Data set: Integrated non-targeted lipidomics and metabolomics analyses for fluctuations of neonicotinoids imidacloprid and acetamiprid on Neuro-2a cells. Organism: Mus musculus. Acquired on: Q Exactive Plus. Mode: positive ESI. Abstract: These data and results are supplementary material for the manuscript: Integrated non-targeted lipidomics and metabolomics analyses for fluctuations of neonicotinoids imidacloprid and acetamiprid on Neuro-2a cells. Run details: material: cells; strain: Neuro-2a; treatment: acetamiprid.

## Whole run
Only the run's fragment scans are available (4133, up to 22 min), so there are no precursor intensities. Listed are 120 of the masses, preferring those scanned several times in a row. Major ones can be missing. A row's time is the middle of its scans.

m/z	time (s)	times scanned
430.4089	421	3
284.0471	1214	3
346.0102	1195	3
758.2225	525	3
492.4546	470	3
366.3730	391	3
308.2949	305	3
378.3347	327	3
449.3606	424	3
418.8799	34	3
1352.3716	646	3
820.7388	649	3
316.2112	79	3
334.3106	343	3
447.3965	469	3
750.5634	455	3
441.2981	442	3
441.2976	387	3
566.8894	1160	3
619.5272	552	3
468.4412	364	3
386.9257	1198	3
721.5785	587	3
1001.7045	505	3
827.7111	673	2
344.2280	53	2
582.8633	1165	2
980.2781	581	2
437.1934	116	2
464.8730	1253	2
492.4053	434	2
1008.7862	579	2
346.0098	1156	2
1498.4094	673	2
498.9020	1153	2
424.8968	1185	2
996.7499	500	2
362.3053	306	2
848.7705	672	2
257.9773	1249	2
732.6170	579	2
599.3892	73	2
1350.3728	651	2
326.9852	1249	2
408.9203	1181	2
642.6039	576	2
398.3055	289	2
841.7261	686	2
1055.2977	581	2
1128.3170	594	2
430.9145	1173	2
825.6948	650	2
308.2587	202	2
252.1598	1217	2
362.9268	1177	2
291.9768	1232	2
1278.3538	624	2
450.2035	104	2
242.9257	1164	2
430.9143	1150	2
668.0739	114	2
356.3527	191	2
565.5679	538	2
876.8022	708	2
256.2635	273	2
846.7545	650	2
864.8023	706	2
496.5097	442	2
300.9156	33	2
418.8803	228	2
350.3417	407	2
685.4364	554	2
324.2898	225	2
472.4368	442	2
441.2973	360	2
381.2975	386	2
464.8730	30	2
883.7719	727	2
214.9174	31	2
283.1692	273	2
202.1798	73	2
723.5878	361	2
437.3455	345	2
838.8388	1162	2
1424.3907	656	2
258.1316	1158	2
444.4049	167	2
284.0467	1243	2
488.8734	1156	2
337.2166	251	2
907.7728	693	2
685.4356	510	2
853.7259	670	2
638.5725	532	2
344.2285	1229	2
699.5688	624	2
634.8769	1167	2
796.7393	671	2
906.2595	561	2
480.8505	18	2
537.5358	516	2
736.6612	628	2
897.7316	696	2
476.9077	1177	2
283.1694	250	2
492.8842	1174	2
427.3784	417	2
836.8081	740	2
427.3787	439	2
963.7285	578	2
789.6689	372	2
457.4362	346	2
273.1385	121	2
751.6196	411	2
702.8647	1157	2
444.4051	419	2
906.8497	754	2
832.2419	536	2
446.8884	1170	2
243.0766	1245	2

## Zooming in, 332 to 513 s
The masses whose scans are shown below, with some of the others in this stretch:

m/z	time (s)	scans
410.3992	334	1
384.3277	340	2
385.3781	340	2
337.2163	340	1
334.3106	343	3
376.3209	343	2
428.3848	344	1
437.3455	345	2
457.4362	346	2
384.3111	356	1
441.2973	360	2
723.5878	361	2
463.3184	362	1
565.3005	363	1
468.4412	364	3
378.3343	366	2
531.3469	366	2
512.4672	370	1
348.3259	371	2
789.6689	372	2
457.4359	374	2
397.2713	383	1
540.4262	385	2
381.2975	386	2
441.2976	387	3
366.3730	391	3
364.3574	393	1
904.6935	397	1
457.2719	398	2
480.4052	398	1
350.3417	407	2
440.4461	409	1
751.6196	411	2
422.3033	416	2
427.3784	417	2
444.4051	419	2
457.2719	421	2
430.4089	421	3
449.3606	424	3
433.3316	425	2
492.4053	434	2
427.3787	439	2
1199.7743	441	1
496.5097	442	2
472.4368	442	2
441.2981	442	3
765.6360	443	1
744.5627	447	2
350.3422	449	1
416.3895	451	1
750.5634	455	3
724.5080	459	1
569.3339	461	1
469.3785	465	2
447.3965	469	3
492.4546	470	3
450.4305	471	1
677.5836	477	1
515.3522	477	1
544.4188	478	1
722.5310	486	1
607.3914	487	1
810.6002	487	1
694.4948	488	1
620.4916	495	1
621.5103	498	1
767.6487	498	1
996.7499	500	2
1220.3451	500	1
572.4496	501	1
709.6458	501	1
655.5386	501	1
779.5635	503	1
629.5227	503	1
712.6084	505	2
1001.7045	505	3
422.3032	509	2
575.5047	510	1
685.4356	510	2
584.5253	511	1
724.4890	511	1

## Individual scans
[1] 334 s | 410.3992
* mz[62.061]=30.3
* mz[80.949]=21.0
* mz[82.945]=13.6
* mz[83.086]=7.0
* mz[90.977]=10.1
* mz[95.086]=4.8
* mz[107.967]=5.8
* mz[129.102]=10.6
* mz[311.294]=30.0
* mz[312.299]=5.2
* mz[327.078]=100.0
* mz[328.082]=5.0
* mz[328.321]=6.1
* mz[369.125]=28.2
Ion formula probably C26H52NO2+. Much of the strong signal is not assigned to this ion.

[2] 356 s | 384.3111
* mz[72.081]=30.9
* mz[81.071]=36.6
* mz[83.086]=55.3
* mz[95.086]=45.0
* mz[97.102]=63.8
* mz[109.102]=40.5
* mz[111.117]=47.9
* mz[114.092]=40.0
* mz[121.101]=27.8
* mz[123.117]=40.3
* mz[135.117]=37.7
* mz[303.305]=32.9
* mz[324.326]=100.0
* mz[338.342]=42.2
Precursor ion composition C22H42NO4+; no structure assigned.
Peak assignments:
- 72.081 C4H10N+
- 81.071 C6H9+
- 83.086 C6H11+
- 95.086 C7H11+
- 97.102 C7H13+
- 109.102 C8H13+
- 111.117 C8H15+
- 114.092 C6H12NO+
- 121.101 C9H13+
- 135.117 C10H15+

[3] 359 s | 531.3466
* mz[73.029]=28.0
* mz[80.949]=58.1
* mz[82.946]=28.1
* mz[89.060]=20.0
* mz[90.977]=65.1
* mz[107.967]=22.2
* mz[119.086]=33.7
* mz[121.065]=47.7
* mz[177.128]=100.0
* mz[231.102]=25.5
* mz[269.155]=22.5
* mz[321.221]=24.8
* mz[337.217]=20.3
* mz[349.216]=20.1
Low-mass fragments fit 121.065 C8H9O+, 119.086 C9H11+, 89.060 C4H9O2+, 73.029 C3H5O2+. Possible markers: 89.060 (polyethylene glycol unit).

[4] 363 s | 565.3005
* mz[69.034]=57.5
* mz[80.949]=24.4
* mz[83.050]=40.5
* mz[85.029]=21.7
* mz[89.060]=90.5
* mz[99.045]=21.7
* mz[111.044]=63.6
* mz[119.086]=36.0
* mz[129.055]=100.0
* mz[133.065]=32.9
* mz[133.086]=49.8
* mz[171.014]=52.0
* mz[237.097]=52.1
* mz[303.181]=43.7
Ion formula C30H45O10+; adduct and structure open. (p = 0.98).
Peak assignments:
- 69.034 C4H5O+
- 83.050 C5H7O+
- 85.029 C4H5O2+
- 89.060 C4H9O2+
- 99.045 C5H7O2+
- 111.044 C6H7O2+
- 119.086 C9H11+
- 129.055 C6H9O3+
- 133.065 C9H9O+
- 133.086 C6H13O3+
- 237.097 C9H17O7+
- 303.181 C15H27O6+

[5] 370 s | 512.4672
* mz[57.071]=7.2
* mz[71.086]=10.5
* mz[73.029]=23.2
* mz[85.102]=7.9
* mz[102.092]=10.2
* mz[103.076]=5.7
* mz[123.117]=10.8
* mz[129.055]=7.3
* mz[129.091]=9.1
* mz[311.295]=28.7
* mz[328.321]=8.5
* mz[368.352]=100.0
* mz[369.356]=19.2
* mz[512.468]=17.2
Ion formula C31H62NO4+; adduct and structure open. (p = 0.97). Likely class: Fatty Acyls.
Peak assignments:
- 57.071 C4H9+
- 71.086 C5H11+
- 73.029 C3H5O2+
- 85.102 C6H13+
- 102.092 C5H12NO+
- 103.076 C5H11O2+
- 129.055 C6H9O3+
- 129.091 C7H13O2+
- 311.295 C20H39O2+
- 328.321 C20H42NO2+
- 368.352 C23H46NO2+
- 512.468 precursor

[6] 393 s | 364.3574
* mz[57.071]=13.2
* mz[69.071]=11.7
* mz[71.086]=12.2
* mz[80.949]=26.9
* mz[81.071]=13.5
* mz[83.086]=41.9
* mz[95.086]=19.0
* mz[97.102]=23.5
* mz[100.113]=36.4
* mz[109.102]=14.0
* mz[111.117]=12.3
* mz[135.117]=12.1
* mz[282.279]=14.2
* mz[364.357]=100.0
Ion formula C24H46NO+; adduct and structure open. (p = 1.00).
Peak assignments:
- 57.071 C4H9+
- 69.071 C5H9+
- 71.086 C5H11+
- 81.071 C6H9+
- 83.086 C6H11+
- 95.086 C7H11+
- 97.102 C7H13+
- 100.113 C6H14N+
- 109.102 C8H13+
- 111.117 C8H15+
- 135.117 C10H15+
- 282.279 C18H36NO+ (C6H10 lost)
- 364.357 precursor

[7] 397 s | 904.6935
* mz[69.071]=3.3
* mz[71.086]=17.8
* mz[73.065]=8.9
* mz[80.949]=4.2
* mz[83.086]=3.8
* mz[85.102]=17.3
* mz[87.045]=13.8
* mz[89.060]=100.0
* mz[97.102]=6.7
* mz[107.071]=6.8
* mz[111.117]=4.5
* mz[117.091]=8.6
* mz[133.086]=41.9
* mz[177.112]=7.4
Likely formula C46H94O15 ([M+NH4]+, ion C46H98NO15+). (p = 0.95). Likely class: Organooxygen compounds.
Structure candidates for C46H94O15 [M+NH4]+, most likely first:
- CCCCCCCCCCCCCCCCCCOCCOCCOCCOCCOCCOCCOCCOCCOCCOCCOCCOCCOCCOCCO, p=0.49
- none of these, p=0.51
Peak assignments:
- 71.086 C5H11+
- 73.065 C4H9O+
- 85.102 C6H13+
- 87.045 C4H7O2+
- 89.060 C4H9O2+
- 97.102 C7H13+
- 107.071 C4H11O3+
- 111.117 C8H15+
- 117.091 C6H13O2+
- 133.086 C6H13O3+
- 177.112 C8H17O4+

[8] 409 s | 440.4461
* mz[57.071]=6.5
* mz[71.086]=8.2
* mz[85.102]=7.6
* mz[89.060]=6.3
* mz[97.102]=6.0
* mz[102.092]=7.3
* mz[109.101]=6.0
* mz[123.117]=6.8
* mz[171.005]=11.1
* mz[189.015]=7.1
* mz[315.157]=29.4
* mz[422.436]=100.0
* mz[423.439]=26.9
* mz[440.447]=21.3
Ion formula probably C28H58NO2+. (p = 0.76).
Peak assignments:
- 57.071 C4H9+
- 71.086 C5H11+
- 85.102 C6H13+
- 97.102 C7H13+
- 102.092 C5H12NO+
- 109.101 C8H13+
- 422.436 C28H56NO+ (H2O lost)
- 440.447 precursor

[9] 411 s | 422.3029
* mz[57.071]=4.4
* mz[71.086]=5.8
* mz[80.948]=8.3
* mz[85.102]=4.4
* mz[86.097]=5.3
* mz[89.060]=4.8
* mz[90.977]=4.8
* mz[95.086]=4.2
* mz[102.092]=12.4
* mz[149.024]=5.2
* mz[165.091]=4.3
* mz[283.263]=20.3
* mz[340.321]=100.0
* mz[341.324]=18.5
Ion formula C23H45KNO3+; adduct and structure open. Another ion of the same compound would help confirm this. (p = 0.94).
Peak assignments:
- 57.071 C4H9+
- 71.086 C5H11+
- 85.102 C6H13+
- 86.097 C5H12N+
- 95.086 C7H11+
- 102.092 C5H12NO+
- 165.091 C10H13O2+
- 283.263 C18H35O2+
- 340.321 C21H42NO2+ (C2H3KO lost)

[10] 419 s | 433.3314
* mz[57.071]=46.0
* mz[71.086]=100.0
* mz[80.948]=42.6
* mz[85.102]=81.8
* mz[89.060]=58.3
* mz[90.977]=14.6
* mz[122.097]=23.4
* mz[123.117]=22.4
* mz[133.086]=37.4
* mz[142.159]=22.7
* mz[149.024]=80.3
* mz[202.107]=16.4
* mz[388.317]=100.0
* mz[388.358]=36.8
Ion formula C27H45O4+; adduct and structure open. (p = 0.94).
Structure candidates for C27H44O4 [M+H]+, most likely first:
- CC(CC(=O)OCC=CCO)C1CCC2C3CCC4CC(O)CCC4(C)C3CCC12C, p=0.06
- Isolithocholic acid, acetate-methyl ester, COC(=O)CCC(C)C1CCC2C3CCC4CC(OC(C)=O)CCC4(C)C3CCC12C, p=0.05
- CCC(C)C1CCC2C3C(OC(C)=O)CC4CC(OC(C)=O)CCC4(C)C3CCC12C, p=0.04
- none of these, p=0.85
Peak assignments:
- 57.071 C4H9+
- 71.086 C5H11+
- 85.102 C6H13+
- 149.024 C8H5O3+

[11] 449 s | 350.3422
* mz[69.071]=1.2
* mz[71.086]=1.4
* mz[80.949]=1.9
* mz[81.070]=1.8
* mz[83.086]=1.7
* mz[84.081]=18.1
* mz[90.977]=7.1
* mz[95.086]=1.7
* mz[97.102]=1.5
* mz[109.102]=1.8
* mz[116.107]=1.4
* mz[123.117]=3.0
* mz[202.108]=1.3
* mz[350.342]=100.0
Low-mass fragments fit 116.107 C6H14NO+, 109.102 C8H13+, 97.102 C7H13+, 95.086 C7H11+, 84.081 C5H10N+, 83.086 C6H11+, 81.070 C6H9+, 71.086 C5H11+, 69.071 C5H9+. Possible markers: 84.081 (lysine or pipecolate immonium).

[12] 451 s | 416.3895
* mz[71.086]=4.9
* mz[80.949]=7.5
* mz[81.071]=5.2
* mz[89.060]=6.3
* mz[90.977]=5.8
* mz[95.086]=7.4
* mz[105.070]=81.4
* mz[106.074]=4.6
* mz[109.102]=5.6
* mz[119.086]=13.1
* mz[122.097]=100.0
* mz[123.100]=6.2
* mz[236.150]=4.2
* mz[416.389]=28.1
Likely formula C28H49NO ([M+H]+, ion C28H50NO+). (p = 0.95). Likely class: Fatty Acyls.
Structure candidates for C28H49NO [M+H]+, most likely first:
- CCCCCCCCCCCCCCCCCCCC(=O)NCCc1ccccc1 (in silico), p=0.17
- none of these, p=0.83
Peak assignments:
- 71.086 C5H11+
- 81.071 C6H9+
- 95.086 C7H11+
- 105.070 C8H9+
- 109.102 C8H13+
- 119.086 C9H11+
- 122.097 C8H12N+
- 416.389 precursor

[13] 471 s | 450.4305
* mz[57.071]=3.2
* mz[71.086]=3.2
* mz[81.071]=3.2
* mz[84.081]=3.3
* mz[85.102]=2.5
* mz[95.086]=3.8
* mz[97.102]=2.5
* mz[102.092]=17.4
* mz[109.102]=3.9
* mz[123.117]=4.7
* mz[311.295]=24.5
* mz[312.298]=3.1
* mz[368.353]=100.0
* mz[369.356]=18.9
Ion formula C29H56NO2+; adduct and structure open. (p = 0.97).
Peak assignments:
- 102.092 C5H12NO+
- 311.295 C20H39O2+
- 368.353 C23H46NO2+ (C6H10 lost)

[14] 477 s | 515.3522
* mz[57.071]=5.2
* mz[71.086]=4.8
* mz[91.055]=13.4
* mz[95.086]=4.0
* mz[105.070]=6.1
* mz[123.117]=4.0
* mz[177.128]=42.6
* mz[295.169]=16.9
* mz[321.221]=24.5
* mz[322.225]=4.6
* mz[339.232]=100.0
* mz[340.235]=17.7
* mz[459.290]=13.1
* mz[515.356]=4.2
Candidate ion formulas, none certain: C35H47O3+, score 0.63. The first would be C35H46O3 as [M+H]+. Assuming C35H47O3+: assigned product ions: 459.290 C31H39O3+, 339.232 C23H31O2+, 321.221 C23H29O+, 295.169 C20H23O2+, 177.128 C12H17O+, 105.070 C8H9+, 95.086 C7H11+, 91.055 C7H7+, 71.086 C5H11+, 57.071 C4H9+.

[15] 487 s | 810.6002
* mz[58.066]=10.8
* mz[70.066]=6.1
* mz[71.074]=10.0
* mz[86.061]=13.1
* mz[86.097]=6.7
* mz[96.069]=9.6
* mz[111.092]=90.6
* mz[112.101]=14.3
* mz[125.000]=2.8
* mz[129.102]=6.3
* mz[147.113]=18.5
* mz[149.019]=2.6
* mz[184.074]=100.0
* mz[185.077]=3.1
Lipid: PC 38:4 (C46H84NO8P, [M+H]+).
Peak assignments:
- 58.066 C3H8N+
- 70.066 C4H8N+
- 86.061 C4H8NO+
- 86.097 C5H12N+
- 184.074 C5H15NO4P+

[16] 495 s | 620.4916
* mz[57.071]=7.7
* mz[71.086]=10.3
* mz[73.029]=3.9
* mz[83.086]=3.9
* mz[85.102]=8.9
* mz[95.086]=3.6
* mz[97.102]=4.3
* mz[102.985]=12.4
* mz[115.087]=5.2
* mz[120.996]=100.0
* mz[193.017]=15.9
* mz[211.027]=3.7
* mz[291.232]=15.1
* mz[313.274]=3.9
Candidate ion formulas, none certain: C34H70NO6S+, score 0.88. Assuming C34H70NO6S+: peaks explained: 291.232 C19H31O2+, 193.017 C6H9O5S+, 120.996 C3H5O3S+, 102.985 C3H3O2S+, 97.102 C7H13+, 85.102 C6H13+, 71.086 C5H11+, 57.071 C4H9+.

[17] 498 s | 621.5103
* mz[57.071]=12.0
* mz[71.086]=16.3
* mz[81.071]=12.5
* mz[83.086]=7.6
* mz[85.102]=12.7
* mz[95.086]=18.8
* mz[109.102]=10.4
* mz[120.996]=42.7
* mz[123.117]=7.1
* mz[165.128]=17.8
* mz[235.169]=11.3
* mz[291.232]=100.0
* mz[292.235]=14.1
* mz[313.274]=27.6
Likely formula C38H68O6 ([M+H]+, ion C38H69O6+). (p = 0.98).
Peak assignments:
- 57.071 C4H9+
- 71.086 C5H11+
- 81.071 C6H9+
- 83.086 C6H11+
- 85.102 C6H13+
- 95.086 C7H11+
- 109.102 C8H13+
- 165.128 C11H17O+
- 235.169 C15H23O2+
- 291.232 C19H31O2+
- 313.274 C19H37O3+

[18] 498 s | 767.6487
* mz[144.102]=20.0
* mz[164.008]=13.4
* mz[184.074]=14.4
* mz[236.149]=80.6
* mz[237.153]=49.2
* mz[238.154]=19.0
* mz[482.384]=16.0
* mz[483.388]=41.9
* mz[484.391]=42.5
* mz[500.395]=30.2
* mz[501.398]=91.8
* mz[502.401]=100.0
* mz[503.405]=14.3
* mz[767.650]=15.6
No confident match or formula.

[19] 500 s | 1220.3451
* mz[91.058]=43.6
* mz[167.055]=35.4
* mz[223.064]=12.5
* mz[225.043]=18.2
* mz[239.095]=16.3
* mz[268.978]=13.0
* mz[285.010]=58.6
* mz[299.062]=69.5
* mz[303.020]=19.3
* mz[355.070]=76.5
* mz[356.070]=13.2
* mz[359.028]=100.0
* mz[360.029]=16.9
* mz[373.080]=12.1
Reads as siloxane background ion. (p = 0.95)

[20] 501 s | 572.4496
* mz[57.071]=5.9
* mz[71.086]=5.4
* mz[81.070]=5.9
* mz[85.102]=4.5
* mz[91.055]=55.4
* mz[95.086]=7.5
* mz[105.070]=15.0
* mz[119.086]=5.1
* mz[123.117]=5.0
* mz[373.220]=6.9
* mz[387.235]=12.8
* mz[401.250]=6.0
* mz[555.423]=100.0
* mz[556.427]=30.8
[M+NH4]+ of C36H58O2S; a weak lead is 1-dodecyl-4-(4-dodecylphenyl)sulfonylbenzene, CCCCCCCCCCCCc1ccc(S(=O)(=O)c2ccc(CCCCCCCCCCCC)cc2)cc1 or something close to it. (p = 0.51). Likely class: Benzene and substituted derivatives.
Structure candidates for C36H58O2S [M+NH4]+, most likely first:
- 1-dodecyl-4-(4-dodecylphenyl)sulfonylbenzene, CCCCCCCCCCCCc1ccc(S(=O)(=O)c2ccc(CCCCCCCCCCCC)cc2)cc1, p=0.32
- 1-dodecyl-3-(3-dodecylphenyl)sulfonylbenzene, CCCCCCCCCCCCc1cccc(S(=O)(=O)c2cccc(CCCCCCCCCCCC)c2)c1, p=0.18
- none of these, p=0.50
Peak assignments:
- 57.071 C4H9+
- 71.086 C5H11+
- 81.070 C6H9+
- 85.102 C6H13+
- 91.055 C7H7+
- 95.086 C7H11+
- 105.070 C8H9+
- 119.086 C9H11+
- 373.220 C23H33O2S+
- 555.423 C36H59O2S+ (NH3 lost)

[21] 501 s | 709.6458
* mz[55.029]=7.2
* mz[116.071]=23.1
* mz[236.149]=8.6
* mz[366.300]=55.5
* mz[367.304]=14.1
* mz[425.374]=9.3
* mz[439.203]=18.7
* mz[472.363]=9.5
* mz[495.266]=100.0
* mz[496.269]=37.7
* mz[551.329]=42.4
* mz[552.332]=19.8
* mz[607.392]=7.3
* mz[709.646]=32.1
Low-mass fragments fit 116.071 C5H10NO2+, 55.029 C2H3N2+.

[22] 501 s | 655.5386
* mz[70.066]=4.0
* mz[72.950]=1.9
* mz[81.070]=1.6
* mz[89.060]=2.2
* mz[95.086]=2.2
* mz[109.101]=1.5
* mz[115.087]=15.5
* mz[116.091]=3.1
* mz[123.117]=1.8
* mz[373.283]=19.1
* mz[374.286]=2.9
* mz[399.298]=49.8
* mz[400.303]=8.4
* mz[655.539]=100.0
Ion formula probably C39H72N2NaO4+. (p = 0.69).
Peak assignments:
- 70.066 C4H8N+
- 95.086 C7H11+
- 115.087 C5H11N2O+
- 373.283 C21H38N2NaO2+
- 399.298 C23H40N2NaO2+
- 655.539 precursor

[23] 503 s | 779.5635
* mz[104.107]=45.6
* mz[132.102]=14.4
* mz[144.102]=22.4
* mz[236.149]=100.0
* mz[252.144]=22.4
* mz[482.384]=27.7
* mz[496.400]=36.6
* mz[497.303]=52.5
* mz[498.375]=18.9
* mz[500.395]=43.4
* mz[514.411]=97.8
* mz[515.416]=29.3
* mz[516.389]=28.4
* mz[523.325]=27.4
Low-mass fragments fit 104.107 C5H14NO+. Possible markers: 104.107 (choline).

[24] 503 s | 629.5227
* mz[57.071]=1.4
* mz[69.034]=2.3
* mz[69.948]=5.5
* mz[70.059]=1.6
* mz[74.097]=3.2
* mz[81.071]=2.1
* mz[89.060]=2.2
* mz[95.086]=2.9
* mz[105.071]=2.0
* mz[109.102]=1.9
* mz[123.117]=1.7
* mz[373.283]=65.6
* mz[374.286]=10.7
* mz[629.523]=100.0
Likely formula C37H70N2O4 ([M+Na]+, ion C37H70N2NaO4+). Another ion of the same compound would help confirm this. (p = 0.74).
Peak assignments:
- 74.097 C4H12N+
- 95.086 C7H11+
- 373.283 C21H38N2NaO2+
- 629.523 precursor

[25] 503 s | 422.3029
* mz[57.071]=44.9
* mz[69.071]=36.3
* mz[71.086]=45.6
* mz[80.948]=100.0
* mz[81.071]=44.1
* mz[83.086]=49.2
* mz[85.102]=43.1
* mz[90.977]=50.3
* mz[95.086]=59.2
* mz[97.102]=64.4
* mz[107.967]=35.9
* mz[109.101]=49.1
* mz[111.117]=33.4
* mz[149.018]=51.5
Ion formula C23H45KNO3+; adduct and structure open. Another ion of the same compound would help confirm this. (p = 0.91).
Peak assignments:
- 57.071 C4H9+
- 69.071 C5H9+
- 71.086 C5H11+
- 81.071 C6H9+
- 83.086 C6H11+
- 85.102 C6H13+
- 95.086 C7H11+
- 97.102 C7H13+
- 109.101 C8H13+
- 111.117 C8H15+

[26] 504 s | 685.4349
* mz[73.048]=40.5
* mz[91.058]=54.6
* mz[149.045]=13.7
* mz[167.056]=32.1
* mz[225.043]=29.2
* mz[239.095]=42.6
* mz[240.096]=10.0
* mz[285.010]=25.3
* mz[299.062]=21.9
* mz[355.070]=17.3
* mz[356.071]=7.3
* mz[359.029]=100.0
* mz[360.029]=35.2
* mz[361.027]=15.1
Reads as siloxane background ion. This scan alone may not settle the call. (p = 0.93)

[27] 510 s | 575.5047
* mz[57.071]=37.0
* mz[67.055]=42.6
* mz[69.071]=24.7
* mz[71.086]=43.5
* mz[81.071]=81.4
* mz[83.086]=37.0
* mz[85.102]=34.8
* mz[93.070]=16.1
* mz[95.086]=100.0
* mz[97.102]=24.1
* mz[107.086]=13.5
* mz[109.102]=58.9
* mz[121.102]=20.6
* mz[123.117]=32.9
Ion formula C37H67O4+; adduct and structure open. (p = 1.00). Likely class: Glycerolipids.
Peak assignments:
- 57.071 C4H9+
- 67.055 C5H7+
- 69.071 C5H9+
- 71.086 C5H11+
- 81.071 C6H9+
- 83.086 C6H11+
- 85.102 C6H13+
- 93.070 C7H9+
- 95.086 C7H11+
- 97.102 C7H13+
- 107.086 C8H11+
- 109.102 C8H13+
- 121.102 C9H13+

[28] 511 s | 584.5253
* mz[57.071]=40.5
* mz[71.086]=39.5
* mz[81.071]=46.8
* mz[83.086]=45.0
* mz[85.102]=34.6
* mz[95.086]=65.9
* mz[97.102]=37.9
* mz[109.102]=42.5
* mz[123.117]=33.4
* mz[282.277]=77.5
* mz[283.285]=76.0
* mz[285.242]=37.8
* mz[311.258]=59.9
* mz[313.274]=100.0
Ion formula C35H70NO5+; adduct and structure open. (p = 0.98). Likely class: Glycerolipids.
Peak assignments:
- 57.071 C4H9+
- 71.086 C5H11+
- 81.071 C6H9+
- 83.086 C6H11+
- 85.102 C6H13+
- 95.086 C7H11+
- 97.102 C7H13+
- 109.102 C8H13+
- 311.258 C19H35O3+
- 313.274 C19H37O3+

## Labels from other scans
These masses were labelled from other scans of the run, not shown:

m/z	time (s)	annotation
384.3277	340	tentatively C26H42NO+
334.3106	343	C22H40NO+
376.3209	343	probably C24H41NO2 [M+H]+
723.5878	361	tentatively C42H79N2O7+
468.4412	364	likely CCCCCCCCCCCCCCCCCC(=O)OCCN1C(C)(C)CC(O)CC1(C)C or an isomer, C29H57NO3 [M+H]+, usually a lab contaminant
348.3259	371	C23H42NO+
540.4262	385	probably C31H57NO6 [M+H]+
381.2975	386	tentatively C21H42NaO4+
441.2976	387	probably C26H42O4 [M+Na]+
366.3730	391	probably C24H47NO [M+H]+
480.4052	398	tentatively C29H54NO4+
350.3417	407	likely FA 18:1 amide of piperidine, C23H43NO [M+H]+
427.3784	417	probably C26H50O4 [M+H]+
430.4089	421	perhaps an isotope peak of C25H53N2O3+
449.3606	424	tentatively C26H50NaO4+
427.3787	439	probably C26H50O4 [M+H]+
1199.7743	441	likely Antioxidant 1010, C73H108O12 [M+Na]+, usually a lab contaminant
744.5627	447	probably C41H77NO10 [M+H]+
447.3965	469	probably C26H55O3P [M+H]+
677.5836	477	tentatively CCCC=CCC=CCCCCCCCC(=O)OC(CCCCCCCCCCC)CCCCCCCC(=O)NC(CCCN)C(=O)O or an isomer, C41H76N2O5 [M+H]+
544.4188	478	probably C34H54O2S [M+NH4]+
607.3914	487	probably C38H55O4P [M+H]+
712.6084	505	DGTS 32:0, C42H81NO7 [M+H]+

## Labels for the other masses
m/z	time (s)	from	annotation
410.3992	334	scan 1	tentatively C26H52NO2+ (the spectrum may be mixed)
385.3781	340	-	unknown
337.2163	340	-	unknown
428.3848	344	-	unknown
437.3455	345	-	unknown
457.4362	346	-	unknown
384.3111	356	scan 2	C22H42NO4+
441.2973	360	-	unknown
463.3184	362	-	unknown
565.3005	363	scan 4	C30H45O10+
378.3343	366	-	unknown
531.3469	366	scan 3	unknown
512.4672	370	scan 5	C31H62NO4+
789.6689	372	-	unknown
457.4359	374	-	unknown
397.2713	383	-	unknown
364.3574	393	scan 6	C24H46NO+
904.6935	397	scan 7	probably C46H94O15 [M+NH4]+
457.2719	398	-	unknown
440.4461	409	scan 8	tentatively C28H58NO2+
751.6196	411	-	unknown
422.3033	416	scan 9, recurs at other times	probably C23H45KNO3+ (perhaps background, or a peak's tail)
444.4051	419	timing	probably [M+NH4]+ of the molecule that gives 427.3784 (C26H50O4)
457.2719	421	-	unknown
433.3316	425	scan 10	C27H45O4+
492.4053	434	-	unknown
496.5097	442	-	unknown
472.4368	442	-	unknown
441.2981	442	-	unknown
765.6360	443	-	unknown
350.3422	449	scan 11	unknown
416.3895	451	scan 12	probably C28H49NO [M+H]+
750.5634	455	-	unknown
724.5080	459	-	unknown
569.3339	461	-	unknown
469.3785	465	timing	probably [M+Na]+ of the molecule that gives 447.3965 (C26H55O3P)
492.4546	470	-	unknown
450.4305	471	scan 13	C29H56NO2+
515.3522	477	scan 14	unknown
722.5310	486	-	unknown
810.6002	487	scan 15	PC 38:4, C46H84NO8P [M+H]+
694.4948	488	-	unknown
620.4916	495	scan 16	unknown
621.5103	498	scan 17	probably C38H68O6 [M+H]+
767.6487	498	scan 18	unknown
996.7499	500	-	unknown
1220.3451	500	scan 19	probably a siloxane background ion
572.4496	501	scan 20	tentatively 1-dodecyl-4-(4-dodecylphenyl)sulfonylbenzene or an isomer, C36H58O2S [M+NH4]+
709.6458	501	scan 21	unknown
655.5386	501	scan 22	tentatively C39H72N2NaO4+
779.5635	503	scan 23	unknown
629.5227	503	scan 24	probably C37H70N2O4 [M+Na]+
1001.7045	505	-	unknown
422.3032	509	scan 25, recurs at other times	probably C23H45KNO3+ (perhaps background, or a peak's tail)
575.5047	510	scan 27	C37H67O4+
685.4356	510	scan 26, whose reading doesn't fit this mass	unknown
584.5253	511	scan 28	C35H70NO5+
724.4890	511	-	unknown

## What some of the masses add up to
- At 417 s, 2 masses probably come from one molecule, C26H50O4: 427.3784 [M+H]+ and 444.4051 [M+NH4]+.
- At 469 s, 2 masses probably come from one molecule, C26H55O3P: 447.3965 [M+H]+ and 469.3785 [M+Na]+.